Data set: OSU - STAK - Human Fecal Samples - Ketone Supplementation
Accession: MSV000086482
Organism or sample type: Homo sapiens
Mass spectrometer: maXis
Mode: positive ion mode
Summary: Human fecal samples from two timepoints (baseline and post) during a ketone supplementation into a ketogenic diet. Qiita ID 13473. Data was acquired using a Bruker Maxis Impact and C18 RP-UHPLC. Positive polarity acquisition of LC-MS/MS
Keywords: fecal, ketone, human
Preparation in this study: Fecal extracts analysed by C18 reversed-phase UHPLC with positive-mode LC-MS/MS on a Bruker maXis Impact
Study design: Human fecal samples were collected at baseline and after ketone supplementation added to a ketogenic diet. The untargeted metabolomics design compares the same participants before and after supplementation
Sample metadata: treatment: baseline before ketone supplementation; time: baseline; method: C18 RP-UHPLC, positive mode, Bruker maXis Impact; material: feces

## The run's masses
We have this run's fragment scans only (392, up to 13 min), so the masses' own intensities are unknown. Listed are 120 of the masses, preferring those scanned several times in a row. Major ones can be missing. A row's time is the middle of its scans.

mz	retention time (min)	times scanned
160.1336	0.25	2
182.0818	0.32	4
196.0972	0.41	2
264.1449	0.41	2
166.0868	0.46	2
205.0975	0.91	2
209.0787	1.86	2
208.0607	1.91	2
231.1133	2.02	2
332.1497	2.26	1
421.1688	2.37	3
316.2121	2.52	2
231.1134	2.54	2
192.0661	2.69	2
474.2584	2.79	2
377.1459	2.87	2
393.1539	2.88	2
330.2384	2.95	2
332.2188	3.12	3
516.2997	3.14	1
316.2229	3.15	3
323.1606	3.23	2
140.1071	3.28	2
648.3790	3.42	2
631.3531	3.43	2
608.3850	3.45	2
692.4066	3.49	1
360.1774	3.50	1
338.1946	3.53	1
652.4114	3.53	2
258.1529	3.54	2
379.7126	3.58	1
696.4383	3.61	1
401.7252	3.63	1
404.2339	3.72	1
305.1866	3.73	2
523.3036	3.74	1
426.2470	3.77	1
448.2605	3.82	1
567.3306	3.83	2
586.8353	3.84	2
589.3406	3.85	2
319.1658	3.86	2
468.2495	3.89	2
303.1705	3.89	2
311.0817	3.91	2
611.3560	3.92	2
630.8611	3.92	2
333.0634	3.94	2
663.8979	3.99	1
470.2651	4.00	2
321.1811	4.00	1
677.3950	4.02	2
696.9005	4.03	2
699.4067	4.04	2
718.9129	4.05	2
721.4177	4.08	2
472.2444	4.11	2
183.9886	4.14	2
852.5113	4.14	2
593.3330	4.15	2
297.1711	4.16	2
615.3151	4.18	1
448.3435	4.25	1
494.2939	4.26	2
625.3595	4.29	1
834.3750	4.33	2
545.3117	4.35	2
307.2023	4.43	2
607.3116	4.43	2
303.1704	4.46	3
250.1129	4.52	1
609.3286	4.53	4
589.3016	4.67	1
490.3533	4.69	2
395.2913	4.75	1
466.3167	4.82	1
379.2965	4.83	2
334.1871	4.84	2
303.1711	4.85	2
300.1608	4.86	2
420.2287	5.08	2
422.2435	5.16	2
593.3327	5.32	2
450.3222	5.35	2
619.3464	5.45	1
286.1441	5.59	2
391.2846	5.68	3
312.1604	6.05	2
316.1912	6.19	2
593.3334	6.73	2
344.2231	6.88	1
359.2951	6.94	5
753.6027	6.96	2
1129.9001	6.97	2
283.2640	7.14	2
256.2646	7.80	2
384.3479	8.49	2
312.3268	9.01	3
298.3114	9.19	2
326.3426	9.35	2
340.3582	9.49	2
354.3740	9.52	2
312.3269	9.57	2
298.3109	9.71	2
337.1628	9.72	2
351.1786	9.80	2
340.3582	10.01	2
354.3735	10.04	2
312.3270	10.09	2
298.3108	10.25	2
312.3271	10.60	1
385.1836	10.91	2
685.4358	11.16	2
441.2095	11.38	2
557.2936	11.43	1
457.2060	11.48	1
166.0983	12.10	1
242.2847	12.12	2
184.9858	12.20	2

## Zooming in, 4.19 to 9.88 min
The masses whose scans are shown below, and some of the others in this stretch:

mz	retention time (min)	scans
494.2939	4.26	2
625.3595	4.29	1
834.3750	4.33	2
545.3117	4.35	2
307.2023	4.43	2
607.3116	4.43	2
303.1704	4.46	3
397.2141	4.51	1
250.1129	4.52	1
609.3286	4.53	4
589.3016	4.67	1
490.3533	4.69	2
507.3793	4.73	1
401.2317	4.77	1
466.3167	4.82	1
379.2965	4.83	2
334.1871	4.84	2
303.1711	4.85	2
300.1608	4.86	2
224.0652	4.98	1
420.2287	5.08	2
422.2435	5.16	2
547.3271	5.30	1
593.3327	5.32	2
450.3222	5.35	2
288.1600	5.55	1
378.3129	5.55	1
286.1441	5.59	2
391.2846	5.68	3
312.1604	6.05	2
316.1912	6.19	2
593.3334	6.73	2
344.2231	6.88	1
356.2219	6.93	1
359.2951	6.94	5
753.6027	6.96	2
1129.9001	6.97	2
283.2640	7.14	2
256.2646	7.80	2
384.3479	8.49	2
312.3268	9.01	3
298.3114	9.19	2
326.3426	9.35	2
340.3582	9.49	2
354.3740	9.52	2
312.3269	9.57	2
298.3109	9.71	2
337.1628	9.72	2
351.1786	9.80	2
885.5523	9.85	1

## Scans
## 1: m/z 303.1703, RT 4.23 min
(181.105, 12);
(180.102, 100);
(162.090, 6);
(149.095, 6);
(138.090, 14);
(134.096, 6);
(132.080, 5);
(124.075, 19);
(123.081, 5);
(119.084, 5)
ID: Tentative composition C17H23N2O3+. Confidence 0.53.
Fragment ions: m/z 180.102 C10H14NO2+ | m/z 162.090 C10H12NO+ | m/z 134.096 C9H12N+ | m/z 132.080 C9H10N+ | m/z 124.075 C7H10NO+

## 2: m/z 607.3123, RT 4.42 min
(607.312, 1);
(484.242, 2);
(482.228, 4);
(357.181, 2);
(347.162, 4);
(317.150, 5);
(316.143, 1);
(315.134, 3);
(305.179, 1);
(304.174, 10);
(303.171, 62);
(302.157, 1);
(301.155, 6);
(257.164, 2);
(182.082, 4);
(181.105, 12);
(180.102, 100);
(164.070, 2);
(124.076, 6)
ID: Likely formula C33H42N4O7 ([M+H]+, ion C33H43N4O7+). Confidence 0.89. Likely class: Tetrapyrroles and derivatives.
Fragment ions: m/z 607.312 precursor | m/z 482.228 C26H32N3O6+ | m/z 317.150 C17H21N2O4+ | m/z 303.171 C17H23N2O3+ | m/z 301.155 C17H21N2O3+ | m/z 182.082 C9H12NO3+ | m/z 180.102 C10H14NO2+ | m/z 124.076 C7H10NO+

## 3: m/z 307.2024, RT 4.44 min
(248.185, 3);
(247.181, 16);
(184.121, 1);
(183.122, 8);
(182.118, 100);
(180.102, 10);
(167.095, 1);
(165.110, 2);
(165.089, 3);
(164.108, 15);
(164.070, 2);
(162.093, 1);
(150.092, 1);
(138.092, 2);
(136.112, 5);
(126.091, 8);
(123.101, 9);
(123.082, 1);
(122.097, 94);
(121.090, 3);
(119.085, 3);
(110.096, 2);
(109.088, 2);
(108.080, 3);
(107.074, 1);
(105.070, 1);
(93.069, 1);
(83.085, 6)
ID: Tentative composition C17H27N2O3+. Confidence 0.51.
Fragment ions: m/z 247.181 C15H23N2O+ | m/z 182.118 C10H16NO2+ | m/z 180.102 C10H14NO2+ | m/z 164.108 C10H14NO+ | m/z 136.112 C9H14N+ | m/z 126.091 C7H12NO+ | m/z 122.097 C8H12N+ | m/z 83.085 C6H11+

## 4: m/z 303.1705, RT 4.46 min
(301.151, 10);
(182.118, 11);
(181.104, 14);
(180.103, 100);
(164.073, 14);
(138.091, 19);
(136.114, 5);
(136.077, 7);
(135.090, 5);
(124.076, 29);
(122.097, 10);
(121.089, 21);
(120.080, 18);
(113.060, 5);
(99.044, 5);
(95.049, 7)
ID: Tentative composition C17H23N2O3+. May be an in-source fragment. Confidence 0.53.
Fragment ions: m/z 182.118 C10H16NO2+ | m/z 180.103 C10H14NO2+ | m/z 138.091 C8H12NO+ | m/z 136.077 C8H10NO+ | m/z 124.076 C7H10NO+ | m/z 122.097 C8H12N+ | m/z 121.089 C8H11N+• | m/z 120.080 C8H10N+ | m/z 113.060 C6H9O2+ | m/z 99.044 C5H7O2+ | m/z 95.049 C6H7O+

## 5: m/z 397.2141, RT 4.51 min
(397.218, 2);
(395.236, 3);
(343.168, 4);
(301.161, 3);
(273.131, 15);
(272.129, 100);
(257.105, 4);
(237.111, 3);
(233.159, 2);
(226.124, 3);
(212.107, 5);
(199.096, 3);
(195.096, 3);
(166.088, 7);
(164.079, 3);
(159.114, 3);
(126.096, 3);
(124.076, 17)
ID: The ion is C23H29N2O4+. This scan alone may not settle the call. Confidence 0.93.
Fragment ions: m/z 272.129 C16H18NO3+ | m/z 212.107 C14H14NO+ | m/z 124.076 C7H10NO+

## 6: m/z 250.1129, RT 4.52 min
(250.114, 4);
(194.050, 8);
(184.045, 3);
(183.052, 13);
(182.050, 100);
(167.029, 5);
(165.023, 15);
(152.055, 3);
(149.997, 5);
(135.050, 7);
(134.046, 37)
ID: Likely formula C11H15N5S ([M+H]+, ion C11H16N5S+). Confidence 0.98. Likely class: Imidazopyrimidines.
Fragment ions: m/z 250.114 precursor | m/z 194.050 C7H8N5S+ | m/z 182.050 C6H8N5S+ | m/z 165.023 C6H5N4S+ | m/z 134.046 C5H4N5+
Chance of each structure for C11H15N5S [M+H]+: 34% N-(3-methylbut-2-enyl)-2-methylsulfanyl-7H-purin-6-amine, CSc1nc(NCC=C(C)C)c2[nH]cnc2n1 | 66% none of these

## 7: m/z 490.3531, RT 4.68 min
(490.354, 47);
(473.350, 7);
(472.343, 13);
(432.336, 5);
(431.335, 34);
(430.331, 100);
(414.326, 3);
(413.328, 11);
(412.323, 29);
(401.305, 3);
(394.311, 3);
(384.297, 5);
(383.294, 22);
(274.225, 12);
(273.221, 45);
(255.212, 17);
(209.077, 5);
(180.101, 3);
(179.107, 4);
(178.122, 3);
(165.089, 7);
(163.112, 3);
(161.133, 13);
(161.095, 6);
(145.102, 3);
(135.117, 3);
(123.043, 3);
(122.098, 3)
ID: Likely formula C29H47NO5 ([M+H]+, ion C29H48NO5+). Confidence 0.94. Likely class: Steroids and steroid derivatives.
Fragment ions: m/z 490.354 precursor | m/z 472.343 C29H46NO4+ | m/z 430.331 C27H44NO3+ | m/z 412.323 C27H42NO2+ | m/z 383.294 C26H39O2+ | m/z 273.221 C19H29O+ | m/z 255.212 C19H27+ | m/z 161.095 C11H13O+
Chance of each structure for C29H47NO5 [M+H]+: 15% CC(=O)OC1CC(CO)CNC12OC1CC3C4CCC5CC(O)CCC5(C)C4CCC3(C)C1C2C (in silico) | 3% CC(=O)OC1CCC2(C)C(CCC3C2CCC2(C)C3CC3OC4(NCC(CO)CC4O)C(C)C32)C1 (in silico) | 82% none of these

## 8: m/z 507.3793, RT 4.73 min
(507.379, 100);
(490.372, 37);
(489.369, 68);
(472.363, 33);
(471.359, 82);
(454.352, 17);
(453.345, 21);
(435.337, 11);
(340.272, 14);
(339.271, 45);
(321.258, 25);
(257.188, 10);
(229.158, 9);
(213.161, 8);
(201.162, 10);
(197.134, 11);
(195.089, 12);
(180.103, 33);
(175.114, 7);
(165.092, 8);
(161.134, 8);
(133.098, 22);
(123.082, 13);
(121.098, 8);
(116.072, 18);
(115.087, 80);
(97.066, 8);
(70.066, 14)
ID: Likely formula C29H50N2O5 ([M+H]+, ion C29H51N2O5+). Confidence 0.92. Likely class: Steroids and steroid derivatives.
Fragment ions: m/z 507.379 precursor | m/z 489.369 C29H49N2O4+ | m/z 471.359 C29H47N2O3+ | m/z 454.352 C26H48NO5+ | m/z 435.337 C29H43N2O+ | m/z 229.158 C16H21O+ | m/z 195.089 C10H13NO3+• | m/z 180.103 C10H14NO2+ | m/z 121.098 C4H13N2O2+ | m/z 115.087 C5H11N2O+
Chance of each structure for C29H50N2O5 [M+H]+: 5% CC(CCC(=O)NC(CCCN)C(=O)O)C1CCC2C3C(O)CC4CCCCC4(C)C3CC(O)C12C (in silico) | 5% Ornithine-DCA, CC(CCC(=O)NC(CCCN)C(=O)O)C1CCC2C3CCC4CC(O)CCC4(C)C3CC(O)C12C (in silico) | 3% CC(CCC(=O)NCCCC(N)C(=O)O)C1CCC2C3CCC4CC(O)CCC4(C)C3CC(O)C12C (in silico) | 87% none of these

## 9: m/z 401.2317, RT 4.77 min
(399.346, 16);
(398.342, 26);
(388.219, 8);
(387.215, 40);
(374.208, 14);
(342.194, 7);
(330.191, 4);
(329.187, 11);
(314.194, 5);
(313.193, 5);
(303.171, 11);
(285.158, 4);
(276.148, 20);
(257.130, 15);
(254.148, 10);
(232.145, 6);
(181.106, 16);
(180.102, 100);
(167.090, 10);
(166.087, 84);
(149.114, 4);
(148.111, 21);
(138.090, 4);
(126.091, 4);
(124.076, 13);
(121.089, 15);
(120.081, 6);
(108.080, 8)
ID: By mass alone: 148.111 C10H14N+, 120.081 C8H10N+, 108.080 C7H10N+.

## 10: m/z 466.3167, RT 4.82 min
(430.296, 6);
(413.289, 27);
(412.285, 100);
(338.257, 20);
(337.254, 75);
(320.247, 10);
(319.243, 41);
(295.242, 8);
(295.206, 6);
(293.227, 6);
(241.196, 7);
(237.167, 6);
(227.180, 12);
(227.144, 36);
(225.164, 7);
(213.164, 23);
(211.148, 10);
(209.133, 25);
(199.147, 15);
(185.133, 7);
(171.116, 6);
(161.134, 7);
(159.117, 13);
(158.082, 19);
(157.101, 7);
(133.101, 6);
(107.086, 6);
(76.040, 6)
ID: C26H43NO6, [M+H]+: glycocholic acid or an isomer (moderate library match). CC(CCC(=O)NCC(=O)O)C1CCC2C3C(O)CC4CC(O)CCC4(C)C3CC(O)C12C Alternative with the same formula: glycohyocholic acid (CC(CCC(=O)NCC(=O)O)C1CCC2C3C(O)C(O)C4CC(O)CCC4(C)C3CCC12C). (Lipids and lipid-like molecules > Steroids and steroid derivatives).
Fragment ions: m/z 430.296 C26H40NO4+ | m/z 412.285 C26H38NO3+ | m/z 337.254 C24H33O+ | m/z 319.243 C24H31+ | m/z 241.196 C18H25+ | m/z 227.180 C17H23+ | m/z 227.144 C16H19O+ | m/z 225.164 C17H21+ | m/z 213.164 C16H21+ | m/z 211.148 C16H19+ | m/z 209.133 C16H17+ | m/z 199.147 C15H19+ | m/z 185.133 C14H17+ | m/z 171.116 C13H15+ | m/z 159.117 C12H15+ | m/z 158.082 C7H12NO3+ | m/z 157.101 C12H13+ | m/z 133.101 C10H13+ | m/z 107.086 C8H11+ | m/z 76.040 C2H6NO2+

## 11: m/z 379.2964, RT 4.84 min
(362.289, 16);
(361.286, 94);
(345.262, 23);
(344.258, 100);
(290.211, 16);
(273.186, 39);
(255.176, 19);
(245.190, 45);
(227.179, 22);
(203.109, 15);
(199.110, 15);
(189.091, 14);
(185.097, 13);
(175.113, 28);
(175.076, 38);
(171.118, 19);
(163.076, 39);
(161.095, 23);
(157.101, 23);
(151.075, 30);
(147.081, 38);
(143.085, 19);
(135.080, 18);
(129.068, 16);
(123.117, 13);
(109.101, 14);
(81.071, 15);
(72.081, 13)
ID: Tentative composition C22H39N2O3+. Confidence 0.54.
Fragment ions: m/z 361.286 C22H37N2O2+ | m/z 344.258 C22H34NO2+ | m/z 290.211 C18H28NO2+ | m/z 245.190 C17H25O+ | m/z 189.091 C12H13O2+ | m/z 175.113 C12H15O+ | m/z 175.076 C11H11O2+ | m/z 171.118 C13H15+ | m/z 163.076 C10H11O2+ | m/z 161.095 C11H13O+ | m/z 157.101 C12H13+ | m/z 151.075 C9H11O2+ | m/z 147.081 C10H11O+ | m/z 143.085 C11H11+ | m/z 135.080 C9H11O+ | m/z 123.117 C9H15+ | m/z 109.101 C8H13+ | m/z 81.071 C6H9+ | m/z 72.081 C4H10N+

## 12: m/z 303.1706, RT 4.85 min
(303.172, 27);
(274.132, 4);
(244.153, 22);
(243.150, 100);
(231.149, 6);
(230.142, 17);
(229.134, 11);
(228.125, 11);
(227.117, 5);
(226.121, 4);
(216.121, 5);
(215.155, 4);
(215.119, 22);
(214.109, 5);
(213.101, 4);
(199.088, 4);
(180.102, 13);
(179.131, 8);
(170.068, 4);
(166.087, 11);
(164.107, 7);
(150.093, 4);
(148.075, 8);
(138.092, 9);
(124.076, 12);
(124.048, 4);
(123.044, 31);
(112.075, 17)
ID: Tentative composition C17H23N2O3+. Confidence 0.67.
Fragment ions: m/z 303.172 precursor | m/z 243.150 C15H19N2O+ | m/z 231.149 C14H19N2O+ | m/z 230.142 C14H18N2O+• | m/z 229.134 C14H17N2O+ | m/z 228.125 C14H16N2O+• | m/z 227.117 C14H15N2O+ | m/z 215.119 C13H15N2O+ | m/z 213.101 C13H13N2O+ | m/z 199.088 C12H11N2O+ | m/z 180.102 C10H14NO2+ | m/z 166.087 C9H12NO2+ | m/z 164.107 C10H14NO+ | m/z 148.075 C9H10NO+ | m/z 138.092 C8H12NO+ | m/z 124.076 C7H10NO+ | m/z 123.044 C7H7O2+ | m/z 112.075 C6H10NO+

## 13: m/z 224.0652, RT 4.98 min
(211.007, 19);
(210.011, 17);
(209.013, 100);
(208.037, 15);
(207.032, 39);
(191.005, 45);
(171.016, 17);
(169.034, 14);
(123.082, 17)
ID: Likely metal adduct ion. Confidence 0.54.

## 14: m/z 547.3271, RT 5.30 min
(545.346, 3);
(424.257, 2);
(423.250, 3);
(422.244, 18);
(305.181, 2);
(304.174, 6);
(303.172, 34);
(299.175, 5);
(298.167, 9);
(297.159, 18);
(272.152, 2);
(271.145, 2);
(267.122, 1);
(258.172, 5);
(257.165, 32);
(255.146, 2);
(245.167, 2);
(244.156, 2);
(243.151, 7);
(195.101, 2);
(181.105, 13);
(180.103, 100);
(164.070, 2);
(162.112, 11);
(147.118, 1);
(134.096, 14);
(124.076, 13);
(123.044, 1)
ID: Tentative composition C32H43N4O4+. Confidence 0.58.
Fragment ions: m/z 422.244 C25H32N3O3+ | m/z 303.172 C17H23N2O3+ | m/z 299.175 C18H23N2O2+ | m/z 297.159 C18H21N2O2+ | m/z 257.165 C16H21N2O+ | m/z 180.103 C10H14NO2+ | m/z 162.112 C7H16NO3+ | m/z 134.096 C9H12N+ | m/z 124.076 C7H10NO+

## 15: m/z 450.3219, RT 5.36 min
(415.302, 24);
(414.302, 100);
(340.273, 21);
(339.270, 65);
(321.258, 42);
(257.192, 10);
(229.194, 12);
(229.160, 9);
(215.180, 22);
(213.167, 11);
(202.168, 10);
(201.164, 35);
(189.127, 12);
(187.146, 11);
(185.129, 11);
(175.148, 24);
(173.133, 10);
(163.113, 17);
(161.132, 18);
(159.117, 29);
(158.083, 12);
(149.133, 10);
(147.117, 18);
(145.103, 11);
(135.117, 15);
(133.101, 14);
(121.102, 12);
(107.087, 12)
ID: Formula C26H43NO5, ion [M+H]+. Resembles Glycoursodeoxycholic acid (O=C(O)CNC(=O)CCC(C)C1CCC2C3C(O)CC4CC(O)CCC4(C)C3CCC12C) but not peak for peak; possibly an isomer. Alternative with the same formula: glycodeoxycholic acid (CC(CCC(=O)NCC(=O)O)C1CCC2C3CCC4CC(O)CCC4(C)C3CC(O)C12C).
Fragment ions: m/z 414.302 C26H40NO3+ | m/z 339.270 C24H35O+ | m/z 321.258 C24H33+ | m/z 229.194 C17H25+ | m/z 229.160 C16H21O+ | m/z 215.180 C16H23+ | m/z 201.164 C15H21+ | m/z 175.148 C13H19+ | m/z 173.133 C13H17+ | m/z 163.113 C11H15O+ | m/z 161.132 C12H17+ | m/z 159.117 C12H15+ | m/z 147.117 C11H15+ | m/z 135.117 C10H15+ | m/z 133.101 C10H13+ | m/z 121.102 C9H13+

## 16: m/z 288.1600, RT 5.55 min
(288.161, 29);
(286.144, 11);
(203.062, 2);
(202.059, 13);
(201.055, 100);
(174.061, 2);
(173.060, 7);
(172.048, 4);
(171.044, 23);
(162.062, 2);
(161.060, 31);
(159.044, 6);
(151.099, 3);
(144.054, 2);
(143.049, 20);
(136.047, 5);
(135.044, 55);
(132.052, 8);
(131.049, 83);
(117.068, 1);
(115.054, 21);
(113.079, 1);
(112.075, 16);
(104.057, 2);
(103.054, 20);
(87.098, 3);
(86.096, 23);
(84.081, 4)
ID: Likely formula C17H21NO3 ([M+H]+, ion C17H22NO3+). Confidence 0.99. Likely class: Benzodioxoles.
Fragment ions: m/z 288.161 precursor | m/z 201.055 C12H9O3+ | m/z 173.060 C11H9O2+ | m/z 171.044 C11H7O2+ | m/z 161.060 C10H9O2+ | m/z 159.044 C10H7O2+ | m/z 143.049 C10H7O+ | m/z 135.044 C8H7O2+ | m/z 131.049 C9H7O+ | m/z 115.054 C9H7+ | m/z 112.075 C6H10NO+ | m/z 103.054 C8H7+ | m/z 86.096 C5H12N+ | m/z 84.081 C5H10N+
Chance of each structure for C17H21NO3 [M+H]+: 15% 5-(1,3-benzodioxol-5-yl)-1-piperidin-1-ylpent-4-en-1-one, O=C(CCC=Cc1ccc2c(c1)OCO2)N1CCCCC1 (in silico) | 85% none of these

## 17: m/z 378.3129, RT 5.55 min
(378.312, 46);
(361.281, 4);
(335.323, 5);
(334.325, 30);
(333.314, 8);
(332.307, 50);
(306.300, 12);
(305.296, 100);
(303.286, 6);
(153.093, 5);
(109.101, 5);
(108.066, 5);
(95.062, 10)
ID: Likely formula C22H39N3O2 ([M+H]+, ion C22H40N3O2+). Confidence 0.97.
Fragment ions: m/z 378.312 precursor | m/z 332.307 C21H38N3+ | m/z 305.296 C20H37N2+ | m/z 109.101 C8H13+
Chance of each structure for C22H39N3O2 [M+H]+: 19% CCCCCCCCCCCCCCCC1NC(C(=O)O)Cc2[nH]cnc21 (in silico) | 81% none of these

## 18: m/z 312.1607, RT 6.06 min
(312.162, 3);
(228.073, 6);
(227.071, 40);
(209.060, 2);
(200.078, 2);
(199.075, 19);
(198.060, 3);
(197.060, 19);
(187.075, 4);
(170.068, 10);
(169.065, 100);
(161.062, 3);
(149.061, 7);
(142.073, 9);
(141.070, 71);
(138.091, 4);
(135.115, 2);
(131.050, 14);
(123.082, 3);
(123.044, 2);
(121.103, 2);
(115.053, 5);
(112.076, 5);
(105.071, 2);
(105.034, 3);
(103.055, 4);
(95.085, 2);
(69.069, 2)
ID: The ion is C19H22NO3+. Confidence 1.00.
Fragment ions: m/z 312.162 precursor | m/z 227.071 C14H11O3+ | m/z 199.075 C13H11O2+ | m/z 197.060 C13H9O2+ | m/z 169.065 C12H9O+ | m/z 141.070 C11H9+ | m/z 138.091 C8H12NO+ | m/z 112.076 C6H10NO+ | m/z 103.055 C8H7+

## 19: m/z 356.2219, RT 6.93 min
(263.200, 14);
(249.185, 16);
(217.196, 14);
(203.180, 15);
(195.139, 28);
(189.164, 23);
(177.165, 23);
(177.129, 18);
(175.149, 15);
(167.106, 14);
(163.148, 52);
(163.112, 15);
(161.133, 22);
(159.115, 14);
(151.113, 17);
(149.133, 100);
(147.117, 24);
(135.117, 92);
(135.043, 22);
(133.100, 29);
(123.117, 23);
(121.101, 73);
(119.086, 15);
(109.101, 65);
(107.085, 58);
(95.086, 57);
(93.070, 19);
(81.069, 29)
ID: Tentative composition C22H30NO3+. This scan alone may not settle the call. Confidence 0.80.
Fragment ions: m/z 263.200 C17H27O2+ | m/z 249.185 C16H25O2+ | m/z 217.196 C16H25+ | m/z 203.180 C15H23+ | m/z 195.139 C12H19O2+ | m/z 189.164 C14H21+ | m/z 177.165 C13H21+ | m/z 167.106 C10H15O2+ | m/z 163.148 C12H19+ | m/z 163.112 C11H15O+ | m/z 161.133 C12H17+ | m/z 149.133 C11H17+ | m/z 147.117 C11H15+ | m/z 135.117 C10H15+ | m/z 135.043 C8H7O2+ | m/z 133.100 C10H13+ | m/z 123.117 C9H15+ | m/z 121.101 C9H13+ | m/z 119.086 C9H11+ | m/z 109.101 C8H13+ | m/z 107.085 C8H11+ | m/z 95.086 C7H11+ | m/z 93.070 C7H9+ | m/z 81.069 C6H9+

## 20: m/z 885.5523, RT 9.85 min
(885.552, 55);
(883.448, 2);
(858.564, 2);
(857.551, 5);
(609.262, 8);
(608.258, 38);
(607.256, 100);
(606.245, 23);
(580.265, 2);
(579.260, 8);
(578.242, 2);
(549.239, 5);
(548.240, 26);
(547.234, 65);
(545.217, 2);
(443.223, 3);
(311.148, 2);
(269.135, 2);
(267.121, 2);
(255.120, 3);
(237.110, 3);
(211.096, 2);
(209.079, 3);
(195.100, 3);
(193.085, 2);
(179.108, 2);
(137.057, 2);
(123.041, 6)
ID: Likely formula C55H72N4O6 ([M+H]+, ion C55H73N4O6+). Confidence 0.88.
Fragment ions: m/z 885.552 precursor | m/z 607.256 C35H35N4O6+ | m/z 606.245 C35H34N4O6+• | m/z 579.260 C34H35N4O5+ | m/z 547.234 C33H31N4O4+ | m/z 123.041 C2H7N2O4+

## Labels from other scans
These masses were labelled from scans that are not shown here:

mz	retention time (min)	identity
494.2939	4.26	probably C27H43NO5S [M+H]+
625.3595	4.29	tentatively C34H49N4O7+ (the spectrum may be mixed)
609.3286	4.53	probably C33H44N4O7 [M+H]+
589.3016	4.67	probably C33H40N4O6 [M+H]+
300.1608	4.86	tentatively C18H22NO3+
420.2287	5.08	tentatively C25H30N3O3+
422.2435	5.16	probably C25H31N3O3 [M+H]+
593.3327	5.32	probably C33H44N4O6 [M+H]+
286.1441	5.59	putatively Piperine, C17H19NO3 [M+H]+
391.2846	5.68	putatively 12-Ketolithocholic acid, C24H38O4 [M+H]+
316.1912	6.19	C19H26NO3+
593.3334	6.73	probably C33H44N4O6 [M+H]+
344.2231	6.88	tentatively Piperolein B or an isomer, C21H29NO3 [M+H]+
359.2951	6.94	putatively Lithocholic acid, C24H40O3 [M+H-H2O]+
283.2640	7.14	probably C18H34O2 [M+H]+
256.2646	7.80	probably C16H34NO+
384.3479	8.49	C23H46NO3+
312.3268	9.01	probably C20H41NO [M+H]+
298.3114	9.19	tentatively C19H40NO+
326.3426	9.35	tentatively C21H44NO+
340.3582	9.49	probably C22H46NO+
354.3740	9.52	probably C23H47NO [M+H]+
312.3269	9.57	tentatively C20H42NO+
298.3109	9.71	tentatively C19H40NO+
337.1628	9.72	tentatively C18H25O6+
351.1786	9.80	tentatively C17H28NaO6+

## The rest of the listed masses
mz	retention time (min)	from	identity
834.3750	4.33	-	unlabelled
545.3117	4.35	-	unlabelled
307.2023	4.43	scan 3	tentatively C17H27N2O3+
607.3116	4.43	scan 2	probably C33H42N4O7 [M+H]+
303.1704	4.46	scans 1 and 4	tentatively C17H23N2O3+
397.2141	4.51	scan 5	probably C23H29N2O4+
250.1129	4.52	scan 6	probably C11H15N5S [M+H]+
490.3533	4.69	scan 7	probably C29H47NO5 [M+H]+
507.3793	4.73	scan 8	probably C29H50N2O5 [M+H]+
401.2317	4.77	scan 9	unlabelled
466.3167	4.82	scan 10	tentatively glycocholic acid or an isomer, C26H43NO6 [M+H]+
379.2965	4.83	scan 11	tentatively C22H39N2O3+
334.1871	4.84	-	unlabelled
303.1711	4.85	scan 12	tentatively C17H23N2O3+
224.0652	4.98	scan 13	probably a metal adduct ion
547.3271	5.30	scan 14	tentatively C32H43N4O4+
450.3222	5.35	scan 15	tentatively Glycoursodeoxycholic acid or an isomer, C26H43NO5 [M+H]+
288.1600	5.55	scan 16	probably C17H21NO3 [M+H]+
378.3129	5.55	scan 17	probably C22H39N3O2 [M+H]+
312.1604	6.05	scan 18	C19H22NO3+
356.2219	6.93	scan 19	tentatively C22H30NO3+
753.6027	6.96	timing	probably [2M+H]+ of the molecule that gives 359.2951 (putatively Lithocholic acid)
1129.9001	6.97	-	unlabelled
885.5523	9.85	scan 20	probably C55H72N4O6 [M+H]+

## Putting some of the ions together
- At 6.94 min, 2 masses probably come from one molecule, putatively Lithocholic acid (C24H40O3): 359.2951 [M+H-H2O]+ and 753.6027 [2M+H]+.